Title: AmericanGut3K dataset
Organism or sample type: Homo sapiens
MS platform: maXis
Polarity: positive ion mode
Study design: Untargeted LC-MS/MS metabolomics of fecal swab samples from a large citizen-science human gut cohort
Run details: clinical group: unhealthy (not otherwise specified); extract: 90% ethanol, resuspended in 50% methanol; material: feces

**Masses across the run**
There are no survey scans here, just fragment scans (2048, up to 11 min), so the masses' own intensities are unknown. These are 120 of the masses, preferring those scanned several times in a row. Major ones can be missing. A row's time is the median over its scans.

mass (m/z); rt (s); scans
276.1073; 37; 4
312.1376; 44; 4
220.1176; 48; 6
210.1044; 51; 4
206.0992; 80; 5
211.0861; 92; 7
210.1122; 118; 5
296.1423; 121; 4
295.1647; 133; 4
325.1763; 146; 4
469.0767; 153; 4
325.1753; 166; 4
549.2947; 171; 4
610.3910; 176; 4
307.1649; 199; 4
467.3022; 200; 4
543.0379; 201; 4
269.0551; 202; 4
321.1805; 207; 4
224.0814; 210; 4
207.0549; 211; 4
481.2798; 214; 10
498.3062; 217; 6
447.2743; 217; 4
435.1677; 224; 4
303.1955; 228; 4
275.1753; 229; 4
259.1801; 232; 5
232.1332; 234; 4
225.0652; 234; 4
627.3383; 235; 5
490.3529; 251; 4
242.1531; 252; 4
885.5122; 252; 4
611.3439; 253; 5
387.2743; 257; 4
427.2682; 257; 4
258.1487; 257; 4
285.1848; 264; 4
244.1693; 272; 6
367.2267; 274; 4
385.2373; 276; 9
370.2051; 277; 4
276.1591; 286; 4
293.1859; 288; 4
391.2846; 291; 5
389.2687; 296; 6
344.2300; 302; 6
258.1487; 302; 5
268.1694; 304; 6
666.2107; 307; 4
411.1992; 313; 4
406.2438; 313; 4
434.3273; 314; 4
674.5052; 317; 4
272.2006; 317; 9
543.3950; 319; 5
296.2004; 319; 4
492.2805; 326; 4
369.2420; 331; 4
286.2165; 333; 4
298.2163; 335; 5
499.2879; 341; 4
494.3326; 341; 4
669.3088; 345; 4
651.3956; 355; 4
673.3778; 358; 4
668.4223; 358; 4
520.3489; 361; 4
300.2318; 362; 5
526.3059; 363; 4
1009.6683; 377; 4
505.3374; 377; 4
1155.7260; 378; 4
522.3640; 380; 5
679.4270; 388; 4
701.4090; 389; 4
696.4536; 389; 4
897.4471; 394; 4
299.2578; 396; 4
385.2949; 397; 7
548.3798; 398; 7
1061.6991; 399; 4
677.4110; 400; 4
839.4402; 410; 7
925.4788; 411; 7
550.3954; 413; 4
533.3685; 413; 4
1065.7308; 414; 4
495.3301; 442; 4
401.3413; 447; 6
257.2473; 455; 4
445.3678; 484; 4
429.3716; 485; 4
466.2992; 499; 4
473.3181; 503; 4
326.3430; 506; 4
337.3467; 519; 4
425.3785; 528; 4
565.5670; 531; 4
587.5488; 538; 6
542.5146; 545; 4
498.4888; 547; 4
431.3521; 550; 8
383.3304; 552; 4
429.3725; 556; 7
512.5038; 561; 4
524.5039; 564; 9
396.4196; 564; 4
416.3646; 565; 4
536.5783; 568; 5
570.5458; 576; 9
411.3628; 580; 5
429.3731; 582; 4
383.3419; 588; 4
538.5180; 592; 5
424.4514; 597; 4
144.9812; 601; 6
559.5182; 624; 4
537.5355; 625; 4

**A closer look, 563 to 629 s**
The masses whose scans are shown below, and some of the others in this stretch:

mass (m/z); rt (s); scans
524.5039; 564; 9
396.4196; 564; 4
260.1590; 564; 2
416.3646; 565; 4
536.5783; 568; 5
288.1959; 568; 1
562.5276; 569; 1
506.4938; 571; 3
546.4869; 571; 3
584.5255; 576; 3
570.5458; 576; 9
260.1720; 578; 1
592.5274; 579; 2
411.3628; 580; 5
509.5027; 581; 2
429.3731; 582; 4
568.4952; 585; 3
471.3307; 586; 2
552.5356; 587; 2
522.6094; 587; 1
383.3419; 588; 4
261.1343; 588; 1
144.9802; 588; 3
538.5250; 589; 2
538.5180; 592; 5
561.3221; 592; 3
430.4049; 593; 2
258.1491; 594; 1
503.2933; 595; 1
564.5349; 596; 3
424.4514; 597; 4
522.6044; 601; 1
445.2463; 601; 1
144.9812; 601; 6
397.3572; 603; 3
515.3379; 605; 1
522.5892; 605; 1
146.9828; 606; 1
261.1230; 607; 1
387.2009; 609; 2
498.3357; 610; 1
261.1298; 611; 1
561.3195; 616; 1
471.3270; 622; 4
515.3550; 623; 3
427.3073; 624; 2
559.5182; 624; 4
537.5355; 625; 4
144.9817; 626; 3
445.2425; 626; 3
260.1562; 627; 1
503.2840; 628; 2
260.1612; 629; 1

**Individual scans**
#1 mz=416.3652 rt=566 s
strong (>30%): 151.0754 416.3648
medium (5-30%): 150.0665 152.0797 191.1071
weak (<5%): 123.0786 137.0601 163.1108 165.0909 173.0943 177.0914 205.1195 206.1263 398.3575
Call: Small ions: 151.0754 C9H11O2+. Ranked ion formulas (unconfirmed): C24H51NO2P+, score 0.18.

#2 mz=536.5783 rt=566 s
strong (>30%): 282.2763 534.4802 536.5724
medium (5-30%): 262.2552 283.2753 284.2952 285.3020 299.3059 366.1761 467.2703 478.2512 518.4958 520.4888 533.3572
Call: Tentative composition C36H74NO+. A better scan would help confirm this.

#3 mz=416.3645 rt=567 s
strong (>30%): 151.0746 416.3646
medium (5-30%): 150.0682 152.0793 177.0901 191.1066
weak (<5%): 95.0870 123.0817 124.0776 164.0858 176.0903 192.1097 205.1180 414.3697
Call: Ranked ion formulas (unconfirmed): C24H51NO2P+, score 0.20.

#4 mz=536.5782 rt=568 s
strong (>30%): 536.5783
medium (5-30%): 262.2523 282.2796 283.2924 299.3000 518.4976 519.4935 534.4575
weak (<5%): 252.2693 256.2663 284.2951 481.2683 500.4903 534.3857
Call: Tentative composition C36H74NO+. A better scan would help confirm this.

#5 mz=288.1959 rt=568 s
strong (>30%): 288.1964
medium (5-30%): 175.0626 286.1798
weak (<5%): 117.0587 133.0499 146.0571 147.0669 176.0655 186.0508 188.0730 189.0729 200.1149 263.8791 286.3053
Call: The ion is C18H26NO2+. A better scan would help confirm this.

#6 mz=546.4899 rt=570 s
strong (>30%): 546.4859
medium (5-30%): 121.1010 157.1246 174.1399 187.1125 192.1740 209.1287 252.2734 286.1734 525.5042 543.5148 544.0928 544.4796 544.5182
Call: Small ions: 121.1010 C9H13+.

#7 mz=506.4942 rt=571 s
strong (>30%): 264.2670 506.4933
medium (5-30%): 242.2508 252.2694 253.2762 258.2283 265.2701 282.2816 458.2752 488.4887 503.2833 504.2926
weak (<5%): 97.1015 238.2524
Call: The ion is C33H64NO2+. (p = 0.96). Likely class: Sphingolipids. A better scan would help confirm this.
Annotated peaks: m/z 264.2670 C18H34N+; m/z 506.4933 precursor

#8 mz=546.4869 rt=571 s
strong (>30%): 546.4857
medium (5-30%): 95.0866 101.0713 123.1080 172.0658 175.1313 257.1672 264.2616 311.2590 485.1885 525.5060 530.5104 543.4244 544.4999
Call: Tentative composition C33H65NNaO3+. This ion alone may not settle the call.

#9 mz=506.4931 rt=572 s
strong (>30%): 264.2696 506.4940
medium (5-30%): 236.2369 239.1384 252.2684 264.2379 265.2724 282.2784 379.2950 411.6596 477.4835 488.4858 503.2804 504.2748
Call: The ion is C33H64NO2+.

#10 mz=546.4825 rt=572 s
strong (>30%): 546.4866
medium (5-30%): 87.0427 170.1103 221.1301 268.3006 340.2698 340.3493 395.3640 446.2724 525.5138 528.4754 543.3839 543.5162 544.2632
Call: Tentative composition C33H65NNaO3+. This ion alone may not settle the call.

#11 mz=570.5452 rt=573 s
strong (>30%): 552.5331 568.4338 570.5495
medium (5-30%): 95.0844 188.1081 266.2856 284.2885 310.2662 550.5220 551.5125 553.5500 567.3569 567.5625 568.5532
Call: Precursor loses H2O to 552.5331.

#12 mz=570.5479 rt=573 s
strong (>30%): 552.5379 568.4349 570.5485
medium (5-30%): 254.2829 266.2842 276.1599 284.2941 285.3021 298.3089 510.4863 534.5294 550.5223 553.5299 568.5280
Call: Precursor loses H2O to 552.5379.

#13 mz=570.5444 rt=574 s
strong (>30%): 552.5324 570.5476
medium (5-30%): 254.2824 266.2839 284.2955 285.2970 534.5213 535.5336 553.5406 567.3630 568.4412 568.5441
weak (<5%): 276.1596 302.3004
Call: Probably Cer 35:0;O3, C35H71NO4, as [M+H]+. (p = 0.75).
Annotated peaks: m/z 266.2839 C18H36N+; m/z 284.2955 C18H38NO+; m/z 534.5213 C35H68NO2+ loss of 2 H2O; m/z 552.5324 C35H70NO3+ loss of H2O; m/z 570.5476 precursor

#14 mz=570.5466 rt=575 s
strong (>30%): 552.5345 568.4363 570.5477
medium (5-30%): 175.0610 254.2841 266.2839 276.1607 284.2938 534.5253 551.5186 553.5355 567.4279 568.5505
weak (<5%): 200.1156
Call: Tentative composition C35H72NO4+. (p = 0.58).
Annotated peaks: m/z 254.2841 C17H36N+; m/z 266.2839 C18H36N+; m/z 284.2938 C18H38NO+; m/z 534.5253 C35H68NO2+ loss of 2 H2O; m/z 552.5345 C35H70NO3+ loss of H2O; m/z 570.5477 precursor

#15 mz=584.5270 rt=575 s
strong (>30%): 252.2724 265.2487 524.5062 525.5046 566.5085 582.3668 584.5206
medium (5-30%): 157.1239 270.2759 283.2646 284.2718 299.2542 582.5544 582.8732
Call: Tentative composition C35H70NO5+. A better scan would help confirm this.

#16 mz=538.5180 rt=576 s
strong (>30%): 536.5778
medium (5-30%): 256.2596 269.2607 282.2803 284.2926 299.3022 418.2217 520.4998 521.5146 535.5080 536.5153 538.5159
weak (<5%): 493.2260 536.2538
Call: Tentative composition C34H68NO3+.

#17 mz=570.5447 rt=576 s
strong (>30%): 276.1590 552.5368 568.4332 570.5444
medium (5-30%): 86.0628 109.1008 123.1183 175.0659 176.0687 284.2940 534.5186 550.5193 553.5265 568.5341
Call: Ion C35H72NO4+, likely [M+H]+ of C35H71NO4; structure open.

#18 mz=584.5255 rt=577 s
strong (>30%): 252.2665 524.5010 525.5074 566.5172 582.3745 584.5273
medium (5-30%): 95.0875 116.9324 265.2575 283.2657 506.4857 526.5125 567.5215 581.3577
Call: Tentative composition C35H70NO5+.

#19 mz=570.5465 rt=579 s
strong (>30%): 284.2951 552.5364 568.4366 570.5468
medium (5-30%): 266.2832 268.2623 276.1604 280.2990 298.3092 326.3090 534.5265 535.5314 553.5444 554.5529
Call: Probably Cer 35:0;O3, C35H71NO4, as [M+H]+. (p = 0.75).
Annotated peaks: m/z 266.2832 C18H36N+; m/z 268.2623 C17H34NO+; m/z 280.2990 C19H38N+; m/z 284.2951 C18H38NO+; m/z 298.3092 C19H40NO+; m/z 552.5364 C35H70NO3+ loss of H2O; m/z 570.5468 precursor

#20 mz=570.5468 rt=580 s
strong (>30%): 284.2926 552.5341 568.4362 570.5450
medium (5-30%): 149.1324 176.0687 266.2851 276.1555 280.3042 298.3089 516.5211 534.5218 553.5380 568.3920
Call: The ion is C35H72NO4+. A better scan would help confirm this.

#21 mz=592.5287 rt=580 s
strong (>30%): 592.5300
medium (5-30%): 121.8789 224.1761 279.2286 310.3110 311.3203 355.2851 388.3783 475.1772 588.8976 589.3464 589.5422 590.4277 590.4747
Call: Appears at about the same time as scan 13, and the two masses fit one molecule, C35H71NO4, as [M+H]+ there and [M+Na]+ here. Without that clue: Tentative composition C37H70NO4+. A better scan would help confirm this.

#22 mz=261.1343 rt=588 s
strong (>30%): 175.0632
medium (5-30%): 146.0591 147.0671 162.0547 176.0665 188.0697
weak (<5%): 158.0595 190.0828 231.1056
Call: Formula C13H16N4O2 ([M+H]+), rings plus double bonds: 8. No structure assigned.
Annotated peaks: m/z 146.0591 C9H8NO+; m/z 147.0671 C7H7N4+; m/z 162.0547 C9H8NO2+ loss of C4H9N3; m/z 175.0632 C10H9NO2+•; m/z 188.0697 C11H10NO2+ loss of C2H7N3

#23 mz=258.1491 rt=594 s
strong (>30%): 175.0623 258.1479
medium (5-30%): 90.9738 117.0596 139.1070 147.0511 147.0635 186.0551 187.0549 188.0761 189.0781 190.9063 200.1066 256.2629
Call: Ion C16H20NO2+, likely [M+H]+ of C16H19NO2; structure open. (p = 0.94). Likely class: Quinolines and derivatives.
Annotated peaks: m/z 175.0623 C10H9NO2+•; m/z 186.0551 C11H8NO2+ loss of C5H12; m/z 200.1066 C13H14NO+ loss of C3H6O; m/z 258.1479 precursor

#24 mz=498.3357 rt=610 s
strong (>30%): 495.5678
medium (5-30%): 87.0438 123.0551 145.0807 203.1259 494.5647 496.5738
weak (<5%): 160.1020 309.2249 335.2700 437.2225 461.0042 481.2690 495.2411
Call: Small ions: 123.0551 C6H7N2O+, 87.0438 C4H7O2+.

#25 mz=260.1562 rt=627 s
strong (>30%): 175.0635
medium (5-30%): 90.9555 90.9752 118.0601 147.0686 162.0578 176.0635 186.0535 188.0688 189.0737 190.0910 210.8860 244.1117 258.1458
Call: Likely calcium adduct ion: CaC14H24N2+. (p = 0.55)

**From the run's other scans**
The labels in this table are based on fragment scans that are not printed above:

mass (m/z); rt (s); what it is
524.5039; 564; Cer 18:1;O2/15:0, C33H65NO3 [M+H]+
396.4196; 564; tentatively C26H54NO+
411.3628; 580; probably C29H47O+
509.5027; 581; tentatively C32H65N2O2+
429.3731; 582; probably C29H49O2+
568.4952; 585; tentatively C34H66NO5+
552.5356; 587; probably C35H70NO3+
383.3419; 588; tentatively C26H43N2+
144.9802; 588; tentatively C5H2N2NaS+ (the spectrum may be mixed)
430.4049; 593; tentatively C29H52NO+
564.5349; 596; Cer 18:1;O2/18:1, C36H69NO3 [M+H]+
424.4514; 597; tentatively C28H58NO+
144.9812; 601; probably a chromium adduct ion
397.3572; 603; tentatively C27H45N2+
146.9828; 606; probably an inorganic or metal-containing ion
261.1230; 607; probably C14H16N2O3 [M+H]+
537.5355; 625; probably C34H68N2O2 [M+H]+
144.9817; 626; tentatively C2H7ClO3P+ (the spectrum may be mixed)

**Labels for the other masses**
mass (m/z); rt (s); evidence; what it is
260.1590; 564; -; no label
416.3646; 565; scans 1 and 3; no label
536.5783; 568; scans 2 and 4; tentatively C36H74NO+
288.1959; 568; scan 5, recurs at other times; probably C18H26NO2+ (perhaps background, or a peak's tail)
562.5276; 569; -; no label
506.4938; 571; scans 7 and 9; probably C33H64NO2+
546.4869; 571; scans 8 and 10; tentatively C33H65NNaO3+
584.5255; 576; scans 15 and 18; tentatively C35H70NO5+
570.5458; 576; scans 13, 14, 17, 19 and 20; likely Cer 35:0;O3, C35H71NO4 [M+H]+
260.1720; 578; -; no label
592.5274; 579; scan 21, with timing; tentatively C37H70NO4+, though it may just be [M+Na]+ of the molecule that gives 570.5458 (likely Cer 35:0;O3)
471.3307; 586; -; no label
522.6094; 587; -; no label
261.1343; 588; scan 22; probably C13H16N4O2 [M+H]+
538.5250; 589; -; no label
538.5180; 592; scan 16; tentatively C34H68NO3+
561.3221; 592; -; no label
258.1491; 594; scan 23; probably C16H19NO2 [M+H]+
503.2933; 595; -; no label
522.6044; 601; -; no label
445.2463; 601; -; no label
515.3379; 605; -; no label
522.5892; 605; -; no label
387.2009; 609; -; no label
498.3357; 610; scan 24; no label
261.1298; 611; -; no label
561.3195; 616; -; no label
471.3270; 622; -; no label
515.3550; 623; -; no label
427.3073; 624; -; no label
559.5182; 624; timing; probably [M+Na]+ of the molecule that gives 537.5355 (C34H68N2O2)
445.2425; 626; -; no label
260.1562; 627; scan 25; probably a calcium adduct ion
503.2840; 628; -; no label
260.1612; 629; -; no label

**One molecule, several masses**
- At 625 s, 2 masses probably come from one molecule, C34H68N2O2: 537.5355 [M+H]+ and 559.5182 [M+Na]+.